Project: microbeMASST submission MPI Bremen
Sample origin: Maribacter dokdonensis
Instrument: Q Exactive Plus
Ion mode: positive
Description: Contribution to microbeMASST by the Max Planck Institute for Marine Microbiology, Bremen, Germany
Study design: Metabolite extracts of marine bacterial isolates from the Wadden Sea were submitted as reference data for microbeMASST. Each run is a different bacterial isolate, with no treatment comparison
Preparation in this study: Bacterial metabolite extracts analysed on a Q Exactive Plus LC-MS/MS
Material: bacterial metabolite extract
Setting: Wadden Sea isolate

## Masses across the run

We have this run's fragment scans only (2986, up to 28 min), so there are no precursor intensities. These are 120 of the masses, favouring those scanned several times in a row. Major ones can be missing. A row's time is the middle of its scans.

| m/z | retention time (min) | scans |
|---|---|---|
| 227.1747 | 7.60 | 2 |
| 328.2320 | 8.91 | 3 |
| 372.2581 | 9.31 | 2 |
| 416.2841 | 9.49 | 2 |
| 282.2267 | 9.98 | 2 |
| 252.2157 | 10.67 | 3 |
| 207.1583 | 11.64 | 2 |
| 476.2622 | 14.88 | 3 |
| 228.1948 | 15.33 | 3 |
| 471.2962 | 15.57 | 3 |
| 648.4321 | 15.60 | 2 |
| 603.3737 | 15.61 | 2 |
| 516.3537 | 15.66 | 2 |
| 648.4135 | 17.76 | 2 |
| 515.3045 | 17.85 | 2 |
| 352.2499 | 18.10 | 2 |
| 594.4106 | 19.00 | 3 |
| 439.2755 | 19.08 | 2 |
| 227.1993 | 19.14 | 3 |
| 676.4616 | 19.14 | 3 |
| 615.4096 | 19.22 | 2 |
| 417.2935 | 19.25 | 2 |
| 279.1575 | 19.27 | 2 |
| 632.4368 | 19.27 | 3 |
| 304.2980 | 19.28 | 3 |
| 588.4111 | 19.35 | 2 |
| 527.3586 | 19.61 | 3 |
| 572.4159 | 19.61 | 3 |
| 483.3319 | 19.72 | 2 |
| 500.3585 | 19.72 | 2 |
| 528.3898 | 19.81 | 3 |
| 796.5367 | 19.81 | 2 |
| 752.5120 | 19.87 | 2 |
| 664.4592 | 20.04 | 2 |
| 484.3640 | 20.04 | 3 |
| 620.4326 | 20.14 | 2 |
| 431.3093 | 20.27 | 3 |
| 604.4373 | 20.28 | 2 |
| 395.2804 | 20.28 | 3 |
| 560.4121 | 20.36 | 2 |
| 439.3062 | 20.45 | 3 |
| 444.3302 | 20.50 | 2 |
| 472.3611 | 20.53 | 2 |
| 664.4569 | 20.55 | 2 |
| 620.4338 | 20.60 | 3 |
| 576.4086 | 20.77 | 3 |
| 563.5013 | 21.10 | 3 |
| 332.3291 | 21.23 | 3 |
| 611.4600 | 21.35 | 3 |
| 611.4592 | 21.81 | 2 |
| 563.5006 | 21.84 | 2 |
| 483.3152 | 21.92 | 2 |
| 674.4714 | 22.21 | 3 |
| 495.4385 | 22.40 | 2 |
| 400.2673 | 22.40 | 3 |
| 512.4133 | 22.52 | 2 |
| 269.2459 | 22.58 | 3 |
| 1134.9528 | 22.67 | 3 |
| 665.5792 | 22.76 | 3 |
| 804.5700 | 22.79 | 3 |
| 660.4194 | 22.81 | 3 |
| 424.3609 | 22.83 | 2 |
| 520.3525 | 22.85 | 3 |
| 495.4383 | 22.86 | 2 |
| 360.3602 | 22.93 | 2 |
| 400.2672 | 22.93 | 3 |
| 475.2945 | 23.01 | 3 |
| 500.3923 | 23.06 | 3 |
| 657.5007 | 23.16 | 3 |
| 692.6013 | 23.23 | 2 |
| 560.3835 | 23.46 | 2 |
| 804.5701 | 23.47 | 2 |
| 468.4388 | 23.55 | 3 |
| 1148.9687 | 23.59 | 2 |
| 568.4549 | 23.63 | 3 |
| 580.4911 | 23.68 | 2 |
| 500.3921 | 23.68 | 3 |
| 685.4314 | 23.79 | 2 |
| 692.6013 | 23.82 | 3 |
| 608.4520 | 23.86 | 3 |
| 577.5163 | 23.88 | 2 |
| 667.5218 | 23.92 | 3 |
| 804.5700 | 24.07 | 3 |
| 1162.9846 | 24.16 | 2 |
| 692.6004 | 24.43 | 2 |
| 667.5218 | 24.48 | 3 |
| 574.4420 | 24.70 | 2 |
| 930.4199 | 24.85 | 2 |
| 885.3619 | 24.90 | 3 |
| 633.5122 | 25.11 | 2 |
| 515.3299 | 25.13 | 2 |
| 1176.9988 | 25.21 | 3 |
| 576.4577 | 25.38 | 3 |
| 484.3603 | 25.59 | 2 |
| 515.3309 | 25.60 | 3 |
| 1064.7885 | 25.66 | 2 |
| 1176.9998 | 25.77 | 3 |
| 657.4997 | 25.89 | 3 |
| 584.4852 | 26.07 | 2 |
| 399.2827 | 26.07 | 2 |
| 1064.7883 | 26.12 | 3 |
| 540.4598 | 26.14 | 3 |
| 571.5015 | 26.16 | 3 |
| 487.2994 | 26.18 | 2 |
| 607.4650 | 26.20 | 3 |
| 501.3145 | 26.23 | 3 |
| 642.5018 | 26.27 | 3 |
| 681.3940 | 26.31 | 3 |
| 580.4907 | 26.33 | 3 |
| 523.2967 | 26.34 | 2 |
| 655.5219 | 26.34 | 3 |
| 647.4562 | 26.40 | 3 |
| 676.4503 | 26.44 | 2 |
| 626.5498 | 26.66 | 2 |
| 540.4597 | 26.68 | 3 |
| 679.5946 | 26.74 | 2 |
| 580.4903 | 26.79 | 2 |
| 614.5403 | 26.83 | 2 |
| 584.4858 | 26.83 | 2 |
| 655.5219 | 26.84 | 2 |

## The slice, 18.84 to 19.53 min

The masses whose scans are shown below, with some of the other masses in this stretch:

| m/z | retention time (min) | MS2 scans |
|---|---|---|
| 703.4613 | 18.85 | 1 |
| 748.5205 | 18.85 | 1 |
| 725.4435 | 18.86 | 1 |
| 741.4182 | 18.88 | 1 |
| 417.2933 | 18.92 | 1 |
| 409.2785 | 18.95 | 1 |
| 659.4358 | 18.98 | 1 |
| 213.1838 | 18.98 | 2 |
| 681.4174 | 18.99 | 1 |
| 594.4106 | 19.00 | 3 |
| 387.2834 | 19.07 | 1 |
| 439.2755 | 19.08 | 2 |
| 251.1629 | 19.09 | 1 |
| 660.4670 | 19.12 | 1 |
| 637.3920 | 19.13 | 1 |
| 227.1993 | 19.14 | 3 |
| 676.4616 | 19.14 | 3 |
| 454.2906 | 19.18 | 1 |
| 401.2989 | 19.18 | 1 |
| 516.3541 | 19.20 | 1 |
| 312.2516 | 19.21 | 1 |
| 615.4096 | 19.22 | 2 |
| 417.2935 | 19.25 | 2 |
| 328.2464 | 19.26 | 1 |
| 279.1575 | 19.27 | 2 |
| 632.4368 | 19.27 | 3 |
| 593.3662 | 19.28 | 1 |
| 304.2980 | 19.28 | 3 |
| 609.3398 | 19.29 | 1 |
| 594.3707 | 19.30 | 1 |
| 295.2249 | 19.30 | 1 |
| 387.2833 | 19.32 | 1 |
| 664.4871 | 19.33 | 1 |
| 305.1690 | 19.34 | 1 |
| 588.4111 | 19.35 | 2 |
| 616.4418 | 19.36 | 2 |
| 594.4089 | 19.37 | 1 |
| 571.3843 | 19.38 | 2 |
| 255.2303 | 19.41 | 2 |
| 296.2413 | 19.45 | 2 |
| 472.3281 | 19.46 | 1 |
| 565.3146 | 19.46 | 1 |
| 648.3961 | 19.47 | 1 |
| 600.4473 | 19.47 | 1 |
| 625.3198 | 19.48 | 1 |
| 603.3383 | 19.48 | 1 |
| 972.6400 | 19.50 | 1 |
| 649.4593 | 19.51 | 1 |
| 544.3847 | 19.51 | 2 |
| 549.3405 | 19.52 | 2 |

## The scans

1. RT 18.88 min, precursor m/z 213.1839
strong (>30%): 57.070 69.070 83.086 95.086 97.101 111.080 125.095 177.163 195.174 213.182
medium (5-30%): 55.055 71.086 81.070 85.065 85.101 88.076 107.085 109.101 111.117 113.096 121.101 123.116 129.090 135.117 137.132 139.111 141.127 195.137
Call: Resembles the [M+H-H2O]+ spectrum of 12-Hydroxy lauric acid (O=C(O)CCCCCCCCCCCO, m/z 199.1693); the precursor differs by +CH2. That gives C13H25O2+. Probably one more CH2 (methylated form or homolog); the site is not known. The link is tentative.
Peak assignments: 55.055 = C4H7+ (C9H18O2 lost); 57.070 = C4H9+ (C9H16O2 lost); 69.070 = C5H9+ (C8H16O2 lost); 71.086 = C5H11+ (C8H14O2 lost); 81.070 = C6H9+ (C7H16O2 lost); 83.086 = C6H11+ (C7H14O2 lost); 85.065 = C5H9O+ (C8H16O lost); 85.101 = C6H13+ (C7H12O2 lost); 95.086 = C7H11+ (C6H14O2 lost); 97.101 = C7H13+ (C6H12O2 lost); 107.085 = C8H11+; 109.101 = C8H13+ (C5H12O2 lost); 111.080 = C7H11O+ (C6H14O lost); 111.117 = C8H15+ (C5H10O2 lost); 113.096 = C7H13O+ (C6H12O lost); 123.116 = C9H15+ (C4H10O2 lost); 125.095 = C8H13O+ (C5H12O lost); 129.090 = C7H13O2+ (C6H12 lost); 135.117 = C10H15+; 137.132 = C10H17+ (C3H8O2 lost); 139.111 = C9H15O+ (C4H10O lost); 141.127 = C9H17O+ (C4H8O lost); 177.163 = C13H21+ (2 H2O lost); 195.174 = C13H23O+ (H2O lost); 213.182 = precursor

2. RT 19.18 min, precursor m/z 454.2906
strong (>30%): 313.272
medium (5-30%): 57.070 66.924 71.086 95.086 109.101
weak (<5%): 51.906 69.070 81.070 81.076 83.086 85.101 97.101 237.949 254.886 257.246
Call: lysophosphatidylethanolamine; LPE 16:0; C21H44NO7P; [M+H]+.
Peak assignments: 57.070 = C4H9+; 71.086 = C5H11+; 83.086 = C6H11+; 95.086 = C7H11+; 97.101 = C7H13+; 109.101 = C8H13+; 313.272 = C19H37O3+ (C2H8NO4P lost)

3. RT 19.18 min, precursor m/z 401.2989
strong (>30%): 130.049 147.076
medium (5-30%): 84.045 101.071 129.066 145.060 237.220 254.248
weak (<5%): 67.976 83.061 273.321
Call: Ion C21H41N2O5+, likely [M+H]+ of C21H40N2O5; structure open. Likely class: Carboxylic acids and derivatives.
Possible structures for C21H40N2O5 [M+H]+ (probability): CCCCCCCCC(O)CCCCCCC(=O)NC(CCC(N)=O)C(=O)O (in silico) (9%); 3-hydroxyhexadecanoyl glutamine, CCCCCCCCCCCCCC(O)CC(=O)NC(CCC(N)=O)C(=O)O (in silico) (7%); NC(=O)CCC(NC(=O)CCCCCCCCCCCCCCCO)C(=O)O (in silico) (5%); none of these (79%)
Peak assignments: 84.045 = C4H6NO+; 101.071 = C4H9N2O+; 129.066 = C5H9N2O2+; 130.049 = C5H8NO3+; 145.060 = C5H9N2O3+; 147.076 = C5H11N2O3+; 237.220 = C16H29O+ (C5H12N2O4 lost); 254.248 = C16H32NO+ (C5H9NO4 lost)

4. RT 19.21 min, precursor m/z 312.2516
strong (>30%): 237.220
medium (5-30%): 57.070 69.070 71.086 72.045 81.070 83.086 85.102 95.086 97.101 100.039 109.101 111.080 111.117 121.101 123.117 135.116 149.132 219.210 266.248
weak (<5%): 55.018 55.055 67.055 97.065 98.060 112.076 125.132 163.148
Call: Ion formula C18H34NO3+; adduct and structure open.
Peak assignments: 57.070 = C4H9+; 69.070 = C5H9+; 71.086 = C5H11+; 72.045 = C3H6NO+; 81.070 = C6H9+; 83.086 = C6H11+; 85.102 = C6H13+; 95.086 = C7H11+; 97.101 = C7H13+; 100.039 = C4H6NO2+; 109.101 = C8H13+; 111.080 = C7H11O+; 111.117 = C8H15+; 121.101 = C9H13+ (C9H21NO3 lost); 123.117 = C9H15+ (C9H19NO3 lost); 135.116 = C10H15+ (C8H19NO3 lost); 149.132 = C11H17+ (C7H17NO3 lost); 219.210 = C16H27+ (C2H7NO3 lost); 237.220 = C16H29O+ (C2H5NO2 lost); 266.248 = C17H32NO+ (CH2O2 lost)

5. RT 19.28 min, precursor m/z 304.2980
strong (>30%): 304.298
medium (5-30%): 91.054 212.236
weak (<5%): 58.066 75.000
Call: [M]+ of C21H38N; probably Benzododecinium, CCCCCCCCCCCC[N+](C)(C)Cc1ccccc1 or a near isomer. Likely class: Benzene and substituted derivatives.
Peak assignments: 58.066 = C3H8N+; 91.054 = C7H7+; 212.236 = C14H30N+ (C7H8 lost); 304.298 = precursor

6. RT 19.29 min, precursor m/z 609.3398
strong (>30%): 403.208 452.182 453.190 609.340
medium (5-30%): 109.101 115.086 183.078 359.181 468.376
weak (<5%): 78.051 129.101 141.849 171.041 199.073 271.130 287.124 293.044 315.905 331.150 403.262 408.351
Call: Tentative composition C28H58KO9S+. This ion alone may not settle the call.
Peak assignments: 109.101 = C8H13+; 183.078 = C8H16KO2+; 271.130 = C12H24KO4+; 359.181 = C16H32KO6+; 403.208 = C18H36KO7+; 453.190 = C18H38KO8S+ (C10H20O lost); 609.340 = precursor

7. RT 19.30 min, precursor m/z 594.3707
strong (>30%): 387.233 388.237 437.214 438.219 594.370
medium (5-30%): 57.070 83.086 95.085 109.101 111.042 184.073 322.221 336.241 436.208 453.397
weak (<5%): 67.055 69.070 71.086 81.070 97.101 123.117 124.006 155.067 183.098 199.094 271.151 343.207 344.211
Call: Low-mass fragments fit 123.117 C9H15+, 109.101 C8H13+, 97.101 C7H13+, 95.085 C7H11+, 83.086 C6H11+, 81.070 C6H9+, 71.086 C5H11+, 57.070 C4H9+. Formula: undetermined. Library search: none.

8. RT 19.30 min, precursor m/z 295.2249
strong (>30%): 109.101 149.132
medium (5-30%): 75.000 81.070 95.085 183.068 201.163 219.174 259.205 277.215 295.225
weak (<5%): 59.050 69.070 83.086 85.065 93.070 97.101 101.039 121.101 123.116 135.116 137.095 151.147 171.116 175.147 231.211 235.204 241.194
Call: Ion formula C18H31O3+; adduct and structure open.
Peak assignments: 81.070 = C6H9+; 95.085 = C7H11+; 109.101 = C8H13+ (C10H18O3 lost); 135.116 = C10H15+ (C8H16O3 lost); 137.095 = C9H13O+ (C9H18O2 lost); 149.132 = C11H17+ (C7H14O3 lost); 201.163 = C15H21+; 219.174 = C15H23O+ (C3H8O2 lost); 259.205 = C18H27O+ (2 H2O lost); 277.215 = C18H29O2+ (H2O lost); 295.225 = precursor

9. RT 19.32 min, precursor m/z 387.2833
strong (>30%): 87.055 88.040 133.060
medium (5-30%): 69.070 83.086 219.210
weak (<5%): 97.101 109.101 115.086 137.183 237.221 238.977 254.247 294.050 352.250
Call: Ion C20H39N2O5+, likely [M+H]+ of C20H38N2O5; structure open. Likely class: Carboxylic acids and derivatives.
Peak assignments: 69.070 = C5H9+; 83.086 = C6H11+; 87.055 = C3H7N2O+; 88.040 = C3H6NO2+; 97.101 = C7H13+; 109.101 = C8H13+; 133.060 = C4H9N2O3+; 219.210 = C16H27+ (C4H12N2O5 lost); 237.221 = C16H29O+ (C4H10N2O4 lost)

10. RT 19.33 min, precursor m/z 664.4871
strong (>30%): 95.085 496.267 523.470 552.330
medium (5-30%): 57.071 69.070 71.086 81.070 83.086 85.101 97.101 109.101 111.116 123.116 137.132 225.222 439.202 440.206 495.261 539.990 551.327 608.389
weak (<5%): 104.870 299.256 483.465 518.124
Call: Fragments are those of a phosphatidylethanolamine. Mass fits PE 30:0, C35H70NO8P, as [M+H]+.
Peak assignments: 57.071 = C4H9+; 69.070 = C5H9+; 71.086 = C5H11+; 81.070 = C6H9+; 83.086 = C6H11+; 85.101 = C6H13+; 95.085 = C7H11+; 97.101 = C7H13+; 109.101 = C8H13+; 111.116 = C8H15+; 123.116 = C9H15+; 137.132 = C10H17+; 523.470 = C33H63O4+ (C2H8NO4P lost)

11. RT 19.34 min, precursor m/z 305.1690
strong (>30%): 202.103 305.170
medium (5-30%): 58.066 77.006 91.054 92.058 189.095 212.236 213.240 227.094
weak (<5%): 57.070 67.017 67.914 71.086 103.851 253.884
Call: Low-mass fragments fit 91.054 C7H7+, 71.086 C5H11+, 58.066 C3H8N+. Commonly read as 91.054 (benzyl or tropylium), though other structures fit. Formula: undetermined. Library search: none.

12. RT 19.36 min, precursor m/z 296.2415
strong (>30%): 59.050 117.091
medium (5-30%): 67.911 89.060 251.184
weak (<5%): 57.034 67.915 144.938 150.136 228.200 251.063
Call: Ion C14H34NO5+, likely [M+NH4]+ of C14H30O5; structure open.
Possible structures for C14H30O5 [M+NH4]+ (probability): CCOCC(C)OCC(C)OCC(C)OCC(C)O (27%); 2-[2-[2-(2-ethoxypropoxy)propoxy]propoxy]propan-1-ol, CCOC(C)COC(C)COC(C)COC(C)CO (8%); CCOCCCOCCCOCCCOCCCO (in silico) (3%); none of these (62%)
Peak assignments: 59.050 = C3H7O+; 89.060 = C4H9O2+; 117.091 = C6H13O2+; 251.184 = C12H27O5+ (C2H7N lost)

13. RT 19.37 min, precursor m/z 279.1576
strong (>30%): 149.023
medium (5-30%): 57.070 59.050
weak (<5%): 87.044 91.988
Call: Tentatively Diisobutyl phthalate, CC(C)COC(=O)c1ccccc1C(=O)OCC(C)C or a related isomer (C16H22O4, [M+H]+). Likely class: Benzene and substituted derivatives.
Peak assignments: 57.070 = C4H9+; 59.050 = C3H7O+; 149.023 = C8H5O3+ (C8H18O lost)

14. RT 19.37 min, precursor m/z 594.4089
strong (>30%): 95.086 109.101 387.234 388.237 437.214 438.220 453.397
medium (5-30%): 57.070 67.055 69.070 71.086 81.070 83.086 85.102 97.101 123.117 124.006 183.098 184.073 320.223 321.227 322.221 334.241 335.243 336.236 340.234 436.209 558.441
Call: Tentative composition C30H61NO8P+.

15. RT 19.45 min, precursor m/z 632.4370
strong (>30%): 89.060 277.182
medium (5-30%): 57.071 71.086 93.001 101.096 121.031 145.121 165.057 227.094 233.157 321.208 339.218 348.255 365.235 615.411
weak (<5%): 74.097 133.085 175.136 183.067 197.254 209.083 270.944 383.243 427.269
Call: Tentative composition C30H66NO10S+.
Peak assignments: 57.071 = C4H9+; 71.086 = C5H11+; 89.060 = C4H9O2+; 93.001 = C2H5O2S+; 101.096 = C6H13O+; 121.031 = C4H9O2S+; 133.085 = C6H13O3+; 145.121 = C8H17O2+; 165.057 = C6H13O3S+; 227.094 = C8H19O5S+; 233.157 = C12H25O2S+; 615.411 = C30H63O10S+ (NH3 lost)

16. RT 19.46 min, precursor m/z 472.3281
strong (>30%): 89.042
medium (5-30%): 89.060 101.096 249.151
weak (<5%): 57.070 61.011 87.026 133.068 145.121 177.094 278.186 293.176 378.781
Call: Low-mass fragments fit 101.096 C6H13O+, 89.060 C4H9O2+. Commonly read as 89.060 (polyethylene glycol unit), though other structures fit. Formula: undetermined. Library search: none.

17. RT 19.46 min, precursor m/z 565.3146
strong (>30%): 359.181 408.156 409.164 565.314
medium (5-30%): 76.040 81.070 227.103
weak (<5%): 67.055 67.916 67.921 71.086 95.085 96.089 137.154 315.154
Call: Tentative composition C26H54KO8S+. This ion alone may not settle the call.
Peak assignments: 81.070 = C6H9+; 95.085 = C7H11+; 227.103 = C10H20KO3+; 359.181 = C16H32KO6+; 409.164 = C16H34KO7S+ (C10H20O lost); 565.314 = precursor

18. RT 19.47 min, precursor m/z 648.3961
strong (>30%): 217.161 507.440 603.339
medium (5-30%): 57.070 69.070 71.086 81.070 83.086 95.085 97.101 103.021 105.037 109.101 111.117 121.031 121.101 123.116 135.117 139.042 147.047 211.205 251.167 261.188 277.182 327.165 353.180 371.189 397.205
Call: Low-mass fragments fit 135.117 C10H15+, 123.116 C9H15+, 121.101 C9H13+, 111.117 C8H15+, 109.101 C8H13+, 97.101 C7H13+, 95.085 C7H11+, 83.086 C6H11+, 81.070 C6H9+, 71.086 C5H11+, 69.070 C5H9+, 57.070 C4H9+. Formula: undetermined. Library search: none.

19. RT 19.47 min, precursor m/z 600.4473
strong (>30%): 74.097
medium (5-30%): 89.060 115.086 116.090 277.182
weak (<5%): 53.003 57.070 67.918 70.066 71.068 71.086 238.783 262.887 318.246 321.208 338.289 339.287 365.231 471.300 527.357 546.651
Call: Low-mass fragments fit 115.086 C5H11N2O+, 89.060 C4H9O2+, 74.097 C4H12N+. Formula: undetermined. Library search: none.

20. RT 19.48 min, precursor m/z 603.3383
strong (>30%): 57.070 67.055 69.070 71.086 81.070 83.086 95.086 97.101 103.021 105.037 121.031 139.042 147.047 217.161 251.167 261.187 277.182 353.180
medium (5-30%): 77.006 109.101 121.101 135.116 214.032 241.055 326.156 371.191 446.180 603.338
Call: Low-mass fragments fit 135.116 C10H15+, 121.101 C9H13+, 109.101 C8H13+, 97.101 C7H13+, 95.086 C7H11+, 83.086 C6H11+, 81.070 C6H9+, 71.086 C5H11+, 69.070 C5H9+, 67.055 C5H7+, 57.070 C4H9+. Formula: undetermined. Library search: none.

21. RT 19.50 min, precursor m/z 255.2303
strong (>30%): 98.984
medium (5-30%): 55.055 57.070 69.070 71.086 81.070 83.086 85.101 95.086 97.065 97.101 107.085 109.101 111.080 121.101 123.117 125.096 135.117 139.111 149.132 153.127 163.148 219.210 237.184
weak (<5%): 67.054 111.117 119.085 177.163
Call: Ion formula C16H31O2+; adduct and structure open. Likely class: Fatty Acyls.
Peak assignments: 55.055 = C4H7+; 57.070 = C4H9+ (C12H22O2 lost); 67.054 = C5H7+ (C11H24O2 lost); 69.070 = C5H9+ (C11H22O2 lost); 71.086 = C5H11+ (C11H20O2 lost); 81.070 = C6H9+ (C10H22O2 lost); 83.086 = C6H11+ (C10H20O2 lost); 85.101 = C6H13+ (C10H18O2 lost); 95.086 = C7H11+ (C9H20O2 lost); 97.065 = C6H9O+ (C10H22O lost); 97.101 = C7H13+ (C9H18O2 lost); 107.085 = C8H11+; 109.101 = C8H13+ (C8H18O2 lost); 111.080 = C7H11O+ (C9H20O lost); 111.117 = C8H15+ (C8H16O2 lost); 119.085 = C9H11+; 121.101 = C9H13+; 123.117 = C9H15+ (C7H16O2 lost); 125.096 = C8H13O+ (C8H18O lost); 135.117 = C10H15+; 139.111 = C9H15O+ (C7H16O lost); 153.127 = C10H17O+ (C6H14O lost); 177.163 = C13H21+; 219.210 = C16H27+ (2 H2O lost)

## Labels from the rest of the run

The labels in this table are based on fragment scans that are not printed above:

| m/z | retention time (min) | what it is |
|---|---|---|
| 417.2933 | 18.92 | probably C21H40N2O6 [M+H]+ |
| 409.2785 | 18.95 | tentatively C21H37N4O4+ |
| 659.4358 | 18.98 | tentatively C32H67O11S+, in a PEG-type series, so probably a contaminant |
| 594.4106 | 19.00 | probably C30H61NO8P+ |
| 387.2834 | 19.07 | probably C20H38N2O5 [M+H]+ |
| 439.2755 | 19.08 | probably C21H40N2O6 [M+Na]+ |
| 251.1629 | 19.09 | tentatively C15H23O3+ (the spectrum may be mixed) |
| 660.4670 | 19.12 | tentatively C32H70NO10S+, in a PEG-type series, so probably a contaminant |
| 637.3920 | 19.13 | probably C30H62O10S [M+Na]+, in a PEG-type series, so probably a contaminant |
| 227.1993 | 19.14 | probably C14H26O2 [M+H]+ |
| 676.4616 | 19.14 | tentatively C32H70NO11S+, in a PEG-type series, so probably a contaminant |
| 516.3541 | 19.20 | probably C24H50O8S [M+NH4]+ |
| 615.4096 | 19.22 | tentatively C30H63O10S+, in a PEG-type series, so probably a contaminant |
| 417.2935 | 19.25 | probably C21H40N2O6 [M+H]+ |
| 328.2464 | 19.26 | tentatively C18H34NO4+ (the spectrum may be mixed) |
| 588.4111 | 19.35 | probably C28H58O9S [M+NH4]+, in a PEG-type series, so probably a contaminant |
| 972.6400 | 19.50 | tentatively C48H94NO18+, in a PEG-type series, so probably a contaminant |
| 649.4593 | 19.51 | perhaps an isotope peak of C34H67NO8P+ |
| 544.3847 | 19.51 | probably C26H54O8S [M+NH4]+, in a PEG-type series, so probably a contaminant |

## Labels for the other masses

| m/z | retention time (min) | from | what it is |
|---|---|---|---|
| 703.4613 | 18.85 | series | probably an ethoxylated polymer, in a series 44.026 Da apart in neutral mass |
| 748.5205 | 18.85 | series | probably an ethoxylated polymer, in a series 44.026 Da apart in neutral mass |
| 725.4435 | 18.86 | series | probably an ethoxylated polymer, in a series 44.026 Da apart in neutral mass |
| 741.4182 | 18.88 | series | probably an ethoxylated polymer, in a series 44.026 Da apart in neutral mass |
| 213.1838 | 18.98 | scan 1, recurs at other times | C13H25O2+ (perhaps background, or a peak's tail) |
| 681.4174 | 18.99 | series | probably an ethoxylated polymer, in a series 44.026 Da apart in neutral mass |
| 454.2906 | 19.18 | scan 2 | LPE 16:0, C21H44NO7P [M+H]+ |
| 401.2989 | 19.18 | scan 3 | probably C21H40N2O5 [M+H]+ |
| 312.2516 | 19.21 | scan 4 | C18H34NO3+ |
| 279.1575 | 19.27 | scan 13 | tentatively Diisobutyl phthalate or an isomer, C16H22O4 [M+H]+, usually a lab contaminant |
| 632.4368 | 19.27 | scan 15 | tentatively C30H66NO10S+, in a PEG-type series, so probably a contaminant |
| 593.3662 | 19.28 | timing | probably [M+Na]+ of the molecule that gives 588.4111 (C28H58O9S), in a PEG-type series, so probably a contaminant |
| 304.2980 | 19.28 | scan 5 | likely Benzododecinium or an isomer, C21H38N [M]+, usually a lab contaminant |
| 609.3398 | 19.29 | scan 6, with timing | probably [M+K]+ of the molecule that gives 588.4111 (C28H58O9S), in a PEG-type series, so probably a contaminant |
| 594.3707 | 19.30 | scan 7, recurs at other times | not assigned (perhaps background, or a peak's tail) |
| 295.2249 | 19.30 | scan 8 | C18H31O3+ |
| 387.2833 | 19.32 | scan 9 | probably C20H38N2O5 [M+H]+ |
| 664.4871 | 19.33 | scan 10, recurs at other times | PE 30:0, C35H70NO8P [M+H]+ (perhaps background, or a peak's tail) |
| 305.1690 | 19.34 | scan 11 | not assigned |
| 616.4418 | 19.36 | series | probably an ethoxylated polymer, in a series 44.026 Da apart in neutral mass |
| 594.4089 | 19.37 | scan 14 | tentatively C30H61NO8P+ |
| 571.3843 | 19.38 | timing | probably [M+H]+ of the molecule that gives 588.4111 (C28H58O9S), in a PEG-type series, so probably a contaminant |
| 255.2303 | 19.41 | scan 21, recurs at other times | C16H31O2+ (perhaps background, or a peak's tail) |
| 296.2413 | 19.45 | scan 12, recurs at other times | probably C14H30O5 [M+NH4]+ (perhaps background, or a peak's tail) |
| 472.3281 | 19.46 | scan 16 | not assigned |
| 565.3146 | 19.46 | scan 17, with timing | probably [M+K]+ of the molecule that gives 544.3847 (C26H54O8S), in a PEG-type series, so probably a contaminant |
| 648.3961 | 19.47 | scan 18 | not assigned |
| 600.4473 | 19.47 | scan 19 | not assigned |
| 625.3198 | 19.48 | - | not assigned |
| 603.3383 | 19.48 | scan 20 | not assigned |
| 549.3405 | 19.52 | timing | probably [M+Na]+ of the molecule that gives 544.3847 (C26H54O8S), in a PEG-type series, so probably a contaminant |

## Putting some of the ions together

- At 19.35 min, 4 masses probably come from one molecule, C28H58O9S, in a PEG-type series, so probably a contaminant: 588.4111 [M+NH4]+, 571.3843 [M+H]+, 593.3662 [M+Na]+ and 609.3398 [M+K]+.
- At 19.51 min, 3 masses probably come from one molecule, C26H54O8S, in a PEG-type series, so probably a contaminant: 544.3847 [M+NH4]+, 549.3405 [M+Na]+ and 565.3146 [M+K]+.